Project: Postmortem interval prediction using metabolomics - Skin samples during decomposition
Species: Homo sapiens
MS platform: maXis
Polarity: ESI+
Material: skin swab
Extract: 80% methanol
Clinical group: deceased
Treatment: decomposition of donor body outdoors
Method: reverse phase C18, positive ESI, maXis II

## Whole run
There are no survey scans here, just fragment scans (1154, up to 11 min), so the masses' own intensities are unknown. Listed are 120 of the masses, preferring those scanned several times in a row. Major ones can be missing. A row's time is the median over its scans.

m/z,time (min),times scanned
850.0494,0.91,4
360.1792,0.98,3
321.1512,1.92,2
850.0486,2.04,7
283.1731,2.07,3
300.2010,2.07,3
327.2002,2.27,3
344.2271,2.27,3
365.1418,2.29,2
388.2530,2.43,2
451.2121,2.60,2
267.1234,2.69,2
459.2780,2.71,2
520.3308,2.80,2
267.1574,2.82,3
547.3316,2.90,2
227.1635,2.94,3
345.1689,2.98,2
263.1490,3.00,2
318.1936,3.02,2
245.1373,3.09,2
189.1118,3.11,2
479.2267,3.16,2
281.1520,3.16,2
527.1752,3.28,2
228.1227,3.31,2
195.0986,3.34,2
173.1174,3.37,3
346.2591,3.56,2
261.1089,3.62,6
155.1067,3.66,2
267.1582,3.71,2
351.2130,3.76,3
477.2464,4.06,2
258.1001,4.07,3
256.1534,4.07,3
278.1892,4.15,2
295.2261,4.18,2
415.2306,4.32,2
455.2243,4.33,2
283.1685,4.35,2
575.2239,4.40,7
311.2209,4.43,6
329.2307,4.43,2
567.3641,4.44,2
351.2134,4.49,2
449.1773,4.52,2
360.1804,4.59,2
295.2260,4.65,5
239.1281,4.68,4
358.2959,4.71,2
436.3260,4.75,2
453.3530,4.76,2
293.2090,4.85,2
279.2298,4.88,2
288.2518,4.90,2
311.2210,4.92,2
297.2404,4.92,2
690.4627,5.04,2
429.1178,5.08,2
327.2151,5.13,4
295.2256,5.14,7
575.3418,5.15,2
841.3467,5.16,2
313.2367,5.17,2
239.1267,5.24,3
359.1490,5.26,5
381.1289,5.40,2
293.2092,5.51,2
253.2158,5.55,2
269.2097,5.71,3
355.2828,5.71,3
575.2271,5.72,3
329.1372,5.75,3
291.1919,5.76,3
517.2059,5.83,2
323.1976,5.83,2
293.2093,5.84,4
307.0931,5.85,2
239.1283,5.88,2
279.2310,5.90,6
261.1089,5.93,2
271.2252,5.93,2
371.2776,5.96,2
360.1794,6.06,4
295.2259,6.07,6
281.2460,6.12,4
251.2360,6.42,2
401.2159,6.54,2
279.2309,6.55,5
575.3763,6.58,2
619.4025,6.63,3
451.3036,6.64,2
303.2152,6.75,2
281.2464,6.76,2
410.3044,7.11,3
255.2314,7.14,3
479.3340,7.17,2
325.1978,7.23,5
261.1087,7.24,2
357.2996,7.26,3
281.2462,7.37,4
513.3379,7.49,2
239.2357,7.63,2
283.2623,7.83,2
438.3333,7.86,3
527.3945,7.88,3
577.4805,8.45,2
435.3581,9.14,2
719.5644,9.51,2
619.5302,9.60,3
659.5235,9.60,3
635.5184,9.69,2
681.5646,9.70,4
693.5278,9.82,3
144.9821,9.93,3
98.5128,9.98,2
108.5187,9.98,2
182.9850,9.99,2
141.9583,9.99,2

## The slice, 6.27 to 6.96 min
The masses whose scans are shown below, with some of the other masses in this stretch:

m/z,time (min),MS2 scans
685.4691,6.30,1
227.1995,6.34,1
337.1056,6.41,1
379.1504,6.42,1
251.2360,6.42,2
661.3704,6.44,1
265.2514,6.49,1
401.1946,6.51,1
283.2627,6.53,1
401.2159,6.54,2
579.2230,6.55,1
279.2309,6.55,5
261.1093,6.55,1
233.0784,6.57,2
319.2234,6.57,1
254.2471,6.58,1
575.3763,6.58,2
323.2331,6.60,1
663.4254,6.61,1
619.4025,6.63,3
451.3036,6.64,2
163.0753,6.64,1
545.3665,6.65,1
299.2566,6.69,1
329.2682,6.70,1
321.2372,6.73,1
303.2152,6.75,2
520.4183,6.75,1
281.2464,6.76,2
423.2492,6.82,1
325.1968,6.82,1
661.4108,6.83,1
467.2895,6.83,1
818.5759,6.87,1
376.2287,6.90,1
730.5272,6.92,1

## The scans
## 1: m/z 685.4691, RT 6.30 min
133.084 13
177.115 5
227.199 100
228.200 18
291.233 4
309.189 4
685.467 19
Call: [M+H]+ of C34H68O13; probably CCCCCCCCCCCC(=O)OCCOCCOCCOCCOCCOCCOCCOCCOCCOCCOCCO or a near isomer. Estimated probability 0.70.
Peak assignments:
- 227.199 C14H27O2+
- 291.233 C19H31O2+
- 309.189 C14H29O7+
- 685.467 precursor

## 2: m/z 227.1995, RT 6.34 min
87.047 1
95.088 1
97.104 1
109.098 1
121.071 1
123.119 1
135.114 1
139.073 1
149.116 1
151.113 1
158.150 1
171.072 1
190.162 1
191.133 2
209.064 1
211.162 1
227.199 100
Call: Best ion formula, uncertain: C14H27O2+. A better scan would help confirm this.

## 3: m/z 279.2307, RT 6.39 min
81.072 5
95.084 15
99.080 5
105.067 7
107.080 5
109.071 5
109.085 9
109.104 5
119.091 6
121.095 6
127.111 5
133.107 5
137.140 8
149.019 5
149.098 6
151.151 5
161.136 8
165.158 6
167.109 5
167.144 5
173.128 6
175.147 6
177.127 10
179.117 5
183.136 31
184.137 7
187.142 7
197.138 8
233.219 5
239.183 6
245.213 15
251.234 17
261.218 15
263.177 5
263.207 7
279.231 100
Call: Ion formula C18H31O2+; adduct and structure open. A better scan would help confirm this.

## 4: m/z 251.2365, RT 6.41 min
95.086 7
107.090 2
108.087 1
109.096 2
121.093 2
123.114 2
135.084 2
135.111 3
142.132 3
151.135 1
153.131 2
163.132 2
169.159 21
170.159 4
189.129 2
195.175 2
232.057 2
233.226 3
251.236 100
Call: C17H31O+; most likely C17H30O as [M+H]+. No structure assigned. Estimated probability 0.73.
Structure candidates for C17H30O [M+H]+, most likely first:
- 0.06 CCC(O)C1C2CCC3C2C(C)(C)CCCC31C
- 0.05 CC1CCOC2CC(C)(C3CCCCC3)CCC12
- 0.89 none of these
Peak assignments:
- 95.086 C7H11+ (loss of C10H20O)
- 169.159 C11H21O+ (loss of C6H10)
- 195.175 C13H23O+ (loss of C4H8)
- 233.226 C17H29+ (loss of H2O)
- 251.236 precursor

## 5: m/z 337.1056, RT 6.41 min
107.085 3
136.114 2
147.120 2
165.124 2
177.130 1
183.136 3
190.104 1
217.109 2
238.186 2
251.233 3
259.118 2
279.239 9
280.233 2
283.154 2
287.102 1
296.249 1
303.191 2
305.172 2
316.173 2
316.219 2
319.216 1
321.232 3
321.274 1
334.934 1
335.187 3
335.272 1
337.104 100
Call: Best ion formula, uncertain: C18H18NaO5+. This ion alone may not settle the call.

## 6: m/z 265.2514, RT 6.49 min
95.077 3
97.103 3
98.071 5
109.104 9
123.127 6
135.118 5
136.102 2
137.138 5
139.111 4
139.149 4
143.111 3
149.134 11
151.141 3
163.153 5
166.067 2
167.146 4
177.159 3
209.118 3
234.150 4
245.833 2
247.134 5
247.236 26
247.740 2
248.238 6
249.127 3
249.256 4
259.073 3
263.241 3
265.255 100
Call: Ion formula C18H33O+; adduct and structure open.

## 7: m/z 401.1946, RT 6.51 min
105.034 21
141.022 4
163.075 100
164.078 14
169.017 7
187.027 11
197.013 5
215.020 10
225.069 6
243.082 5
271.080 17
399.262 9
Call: C23H29O6+; most likely C23H28O6 as [M+H]+. No structure assigned. Estimated probability 0.81.
Structure candidates for C23H28O6 [M+H]+, most likely first:
- 0.15 2-[2-(2-benzoyloxypropoxy)propoxy]propyl benzoate, CC(COC(=O)c1ccccc1)OCC(C)OCC(C)OC(=O)c1ccccc1
- 0.03 Ligraminol C, CC=Cc1ccc(OC(C)C(OC(C)=O)c2ccc(OC)c(OC)c2)c(OC)c1
- 0.82 none of these
Peak assignments:
- 105.034 C7H5O+
- 163.075 C10H11O2+

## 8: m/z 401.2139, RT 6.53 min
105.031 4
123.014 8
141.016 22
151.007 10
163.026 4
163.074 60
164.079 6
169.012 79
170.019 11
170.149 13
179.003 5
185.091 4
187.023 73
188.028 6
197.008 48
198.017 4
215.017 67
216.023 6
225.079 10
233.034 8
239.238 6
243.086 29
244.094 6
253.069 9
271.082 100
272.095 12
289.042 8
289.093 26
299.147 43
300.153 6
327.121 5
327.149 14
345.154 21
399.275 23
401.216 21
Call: Best ion formula, uncertain: C20H33O8+. A better scan would help confirm this. Estimated probability 0.78.
Peak assignments:
- 163.074 C10H11O2+
- 169.012 C7H5O5+
- 187.023 C7H7O6+
- 197.008 C8H5O6+
- 215.017 C8H7O7+ (loss of C12H26O)
- 239.238 C16H31O+ (loss of C4H2O7)
- 243.086 C11H15O6+ (loss of C9H18O2)
- 271.082 C12H15O7+ (loss of C8H18O)
- 289.093 C12H17O8+ (loss of C8H16)
- 299.147 C15H23O6+ (loss of C5H10O2)
- 345.154 C16H25O8+ (loss of C4H8)
- 401.216 precursor

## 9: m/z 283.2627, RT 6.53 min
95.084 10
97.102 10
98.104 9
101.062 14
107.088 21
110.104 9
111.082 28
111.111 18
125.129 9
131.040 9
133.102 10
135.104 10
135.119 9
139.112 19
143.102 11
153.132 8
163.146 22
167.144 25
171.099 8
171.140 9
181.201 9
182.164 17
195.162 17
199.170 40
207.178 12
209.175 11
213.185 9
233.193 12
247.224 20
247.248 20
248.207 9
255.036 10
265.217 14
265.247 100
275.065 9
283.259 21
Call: Ion formula C18H35O2+; adduct and structure open. Much of the strong signal is not assigned to this ion.

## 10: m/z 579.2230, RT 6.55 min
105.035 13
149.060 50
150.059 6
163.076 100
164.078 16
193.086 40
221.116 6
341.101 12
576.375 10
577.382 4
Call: C32H35O10+; most likely C32H34O10 as [M+H]+. No structure assigned. Estimated probability 0.73. Likely class: Benzene and substituted derivatives.
Peak assignments:
- 105.035 C7H5O+
- 149.060 C9H9O2+
- 163.076 C10H11O2+
- 193.086 C11H13O3+
- 221.116 C13H17O3+
- 341.101 C19H17O6+

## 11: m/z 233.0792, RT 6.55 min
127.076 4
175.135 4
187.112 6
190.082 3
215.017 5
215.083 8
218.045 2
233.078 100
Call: Best ion formula, uncertain: C11H14NaO4+. This ion alone may not settle the call.

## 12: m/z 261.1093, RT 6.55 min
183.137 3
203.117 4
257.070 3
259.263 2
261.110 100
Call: Best ion formula, uncertain: C13H18NaO4+. This ion alone may not settle the call.

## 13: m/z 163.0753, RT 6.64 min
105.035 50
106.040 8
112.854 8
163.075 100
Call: C10H11O2+; most likely C10H10O2 as [M+H]+. No structure assigned. Estimated probability 0.91.
Structure candidates for C10H10O2 [M+H]+, most likely first:
- 0.38 Benzoylacetone, CC(=O)CC(=O)c1ccccc1
- 0.14 Allyl benzoate, C=CCOC(=O)c1ccccc1
- 0.09 1-(7-methoxycyclohepta-1,3,4,6-tetraen-1-yl)ethanone, COC1=CC=C=CC=C1C(C)=O
- 0.39 none of these
Peak assignments:
- 105.035 C7H5O+ (loss of C3H6O)
- 163.075 precursor

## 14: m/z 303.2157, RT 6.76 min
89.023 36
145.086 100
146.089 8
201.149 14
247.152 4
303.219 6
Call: C16H31O5+; most likely C16H30O5 as [M+H]+. No structure assigned. Estimated probability 0.99.
Structure candidates for C16H30O5 [M+H]+, most likely first:
- 0.50 dibutyl 2-butoxybutanedioate, CCCCOC(=O)CC(OCCCC)C(=O)OCCCC
- 0.15 bis(2-methylpropyl) 2-(2-methylpropoxy)butanedioate, CC(C)COC(=O)CC(OCC(C)C)C(=O)OCC(C)C
- 0.35 none of these
Peak assignments:
- 89.023 C3H5O3+
- 145.086 C7H13O3+ (loss of C9H18O2)
- 201.149 C11H21O3+ (loss of C5H10O2)
- 247.152 C12H23O5+ (loss of C4H8)
- 303.219 precursor

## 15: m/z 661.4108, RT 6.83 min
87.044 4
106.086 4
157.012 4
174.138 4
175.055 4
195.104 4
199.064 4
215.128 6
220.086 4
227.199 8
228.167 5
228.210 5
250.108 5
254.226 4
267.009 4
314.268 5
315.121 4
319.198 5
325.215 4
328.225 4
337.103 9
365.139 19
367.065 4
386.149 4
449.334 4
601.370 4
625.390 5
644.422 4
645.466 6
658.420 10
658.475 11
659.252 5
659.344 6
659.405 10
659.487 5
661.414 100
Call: Precursor loses 2 H2O to 625.390. By mass alone: 106.086 C4H12NO2+, 87.044 C4H7O2+. Formula: undetermined. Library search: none.

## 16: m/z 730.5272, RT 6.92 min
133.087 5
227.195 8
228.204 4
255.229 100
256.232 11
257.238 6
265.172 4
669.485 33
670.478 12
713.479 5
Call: Best ion formula, uncertain: C36H76NO13+. This ion alone may not settle the call. Much of the strong signal is not assigned to this ion.

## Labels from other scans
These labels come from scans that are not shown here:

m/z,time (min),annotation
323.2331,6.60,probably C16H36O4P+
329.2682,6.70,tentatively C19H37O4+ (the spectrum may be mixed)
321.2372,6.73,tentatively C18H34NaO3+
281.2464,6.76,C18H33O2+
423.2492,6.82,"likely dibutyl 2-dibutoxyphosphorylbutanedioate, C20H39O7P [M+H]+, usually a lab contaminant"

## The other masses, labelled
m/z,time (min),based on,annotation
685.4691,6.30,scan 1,"likely CCCCCCCCCCCC(=O)OCCOCCOCCOCCOCCOCCOCCOCCOCCOCCOCCO or an isomer, C34H68O13 [M+H]+, usually a lab contaminant"
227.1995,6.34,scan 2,tentatively C14H27O2+
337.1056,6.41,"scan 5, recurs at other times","tentatively C18H18NaO5+ (perhaps background, or a peak's tail)"
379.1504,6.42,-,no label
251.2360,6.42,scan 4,probably C17H30O [M+H]+
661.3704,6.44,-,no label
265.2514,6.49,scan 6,probably C18H33O+
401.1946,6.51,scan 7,probably C23H28O6 [M+H]+
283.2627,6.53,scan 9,probably C18H35O2+ (the spectrum may be mixed)
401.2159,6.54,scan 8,tentatively C20H33O8+
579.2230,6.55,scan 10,probably C32H34O10 [M+H]+
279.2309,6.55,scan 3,probably C18H31O2+
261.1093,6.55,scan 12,tentatively C13H18NaO4+
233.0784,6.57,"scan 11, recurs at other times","tentatively C11H14NaO4+ (perhaps background, or a peak's tail)"
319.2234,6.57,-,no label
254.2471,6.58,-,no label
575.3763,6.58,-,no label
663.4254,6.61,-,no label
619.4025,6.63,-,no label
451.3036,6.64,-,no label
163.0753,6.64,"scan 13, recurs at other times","probably C10H10O2 [M+H]+ (perhaps background, or a peak's tail)"
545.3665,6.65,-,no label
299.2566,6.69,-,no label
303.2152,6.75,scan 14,probably C16H30O5 [M+H]+
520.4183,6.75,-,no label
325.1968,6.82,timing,probably [M+Na]+ of the molecule that gives 303.2152 (C16H30O5)
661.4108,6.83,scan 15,no label
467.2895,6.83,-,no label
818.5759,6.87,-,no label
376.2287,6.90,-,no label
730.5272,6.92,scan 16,tentatively C36H76NO13+ (the spectrum may be mixed)

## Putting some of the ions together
- At 6.75 min, 2 masses probably come from one molecule, C16H30O5: 303.2152 [M+H]+ and 325.1968 [M+Na]+.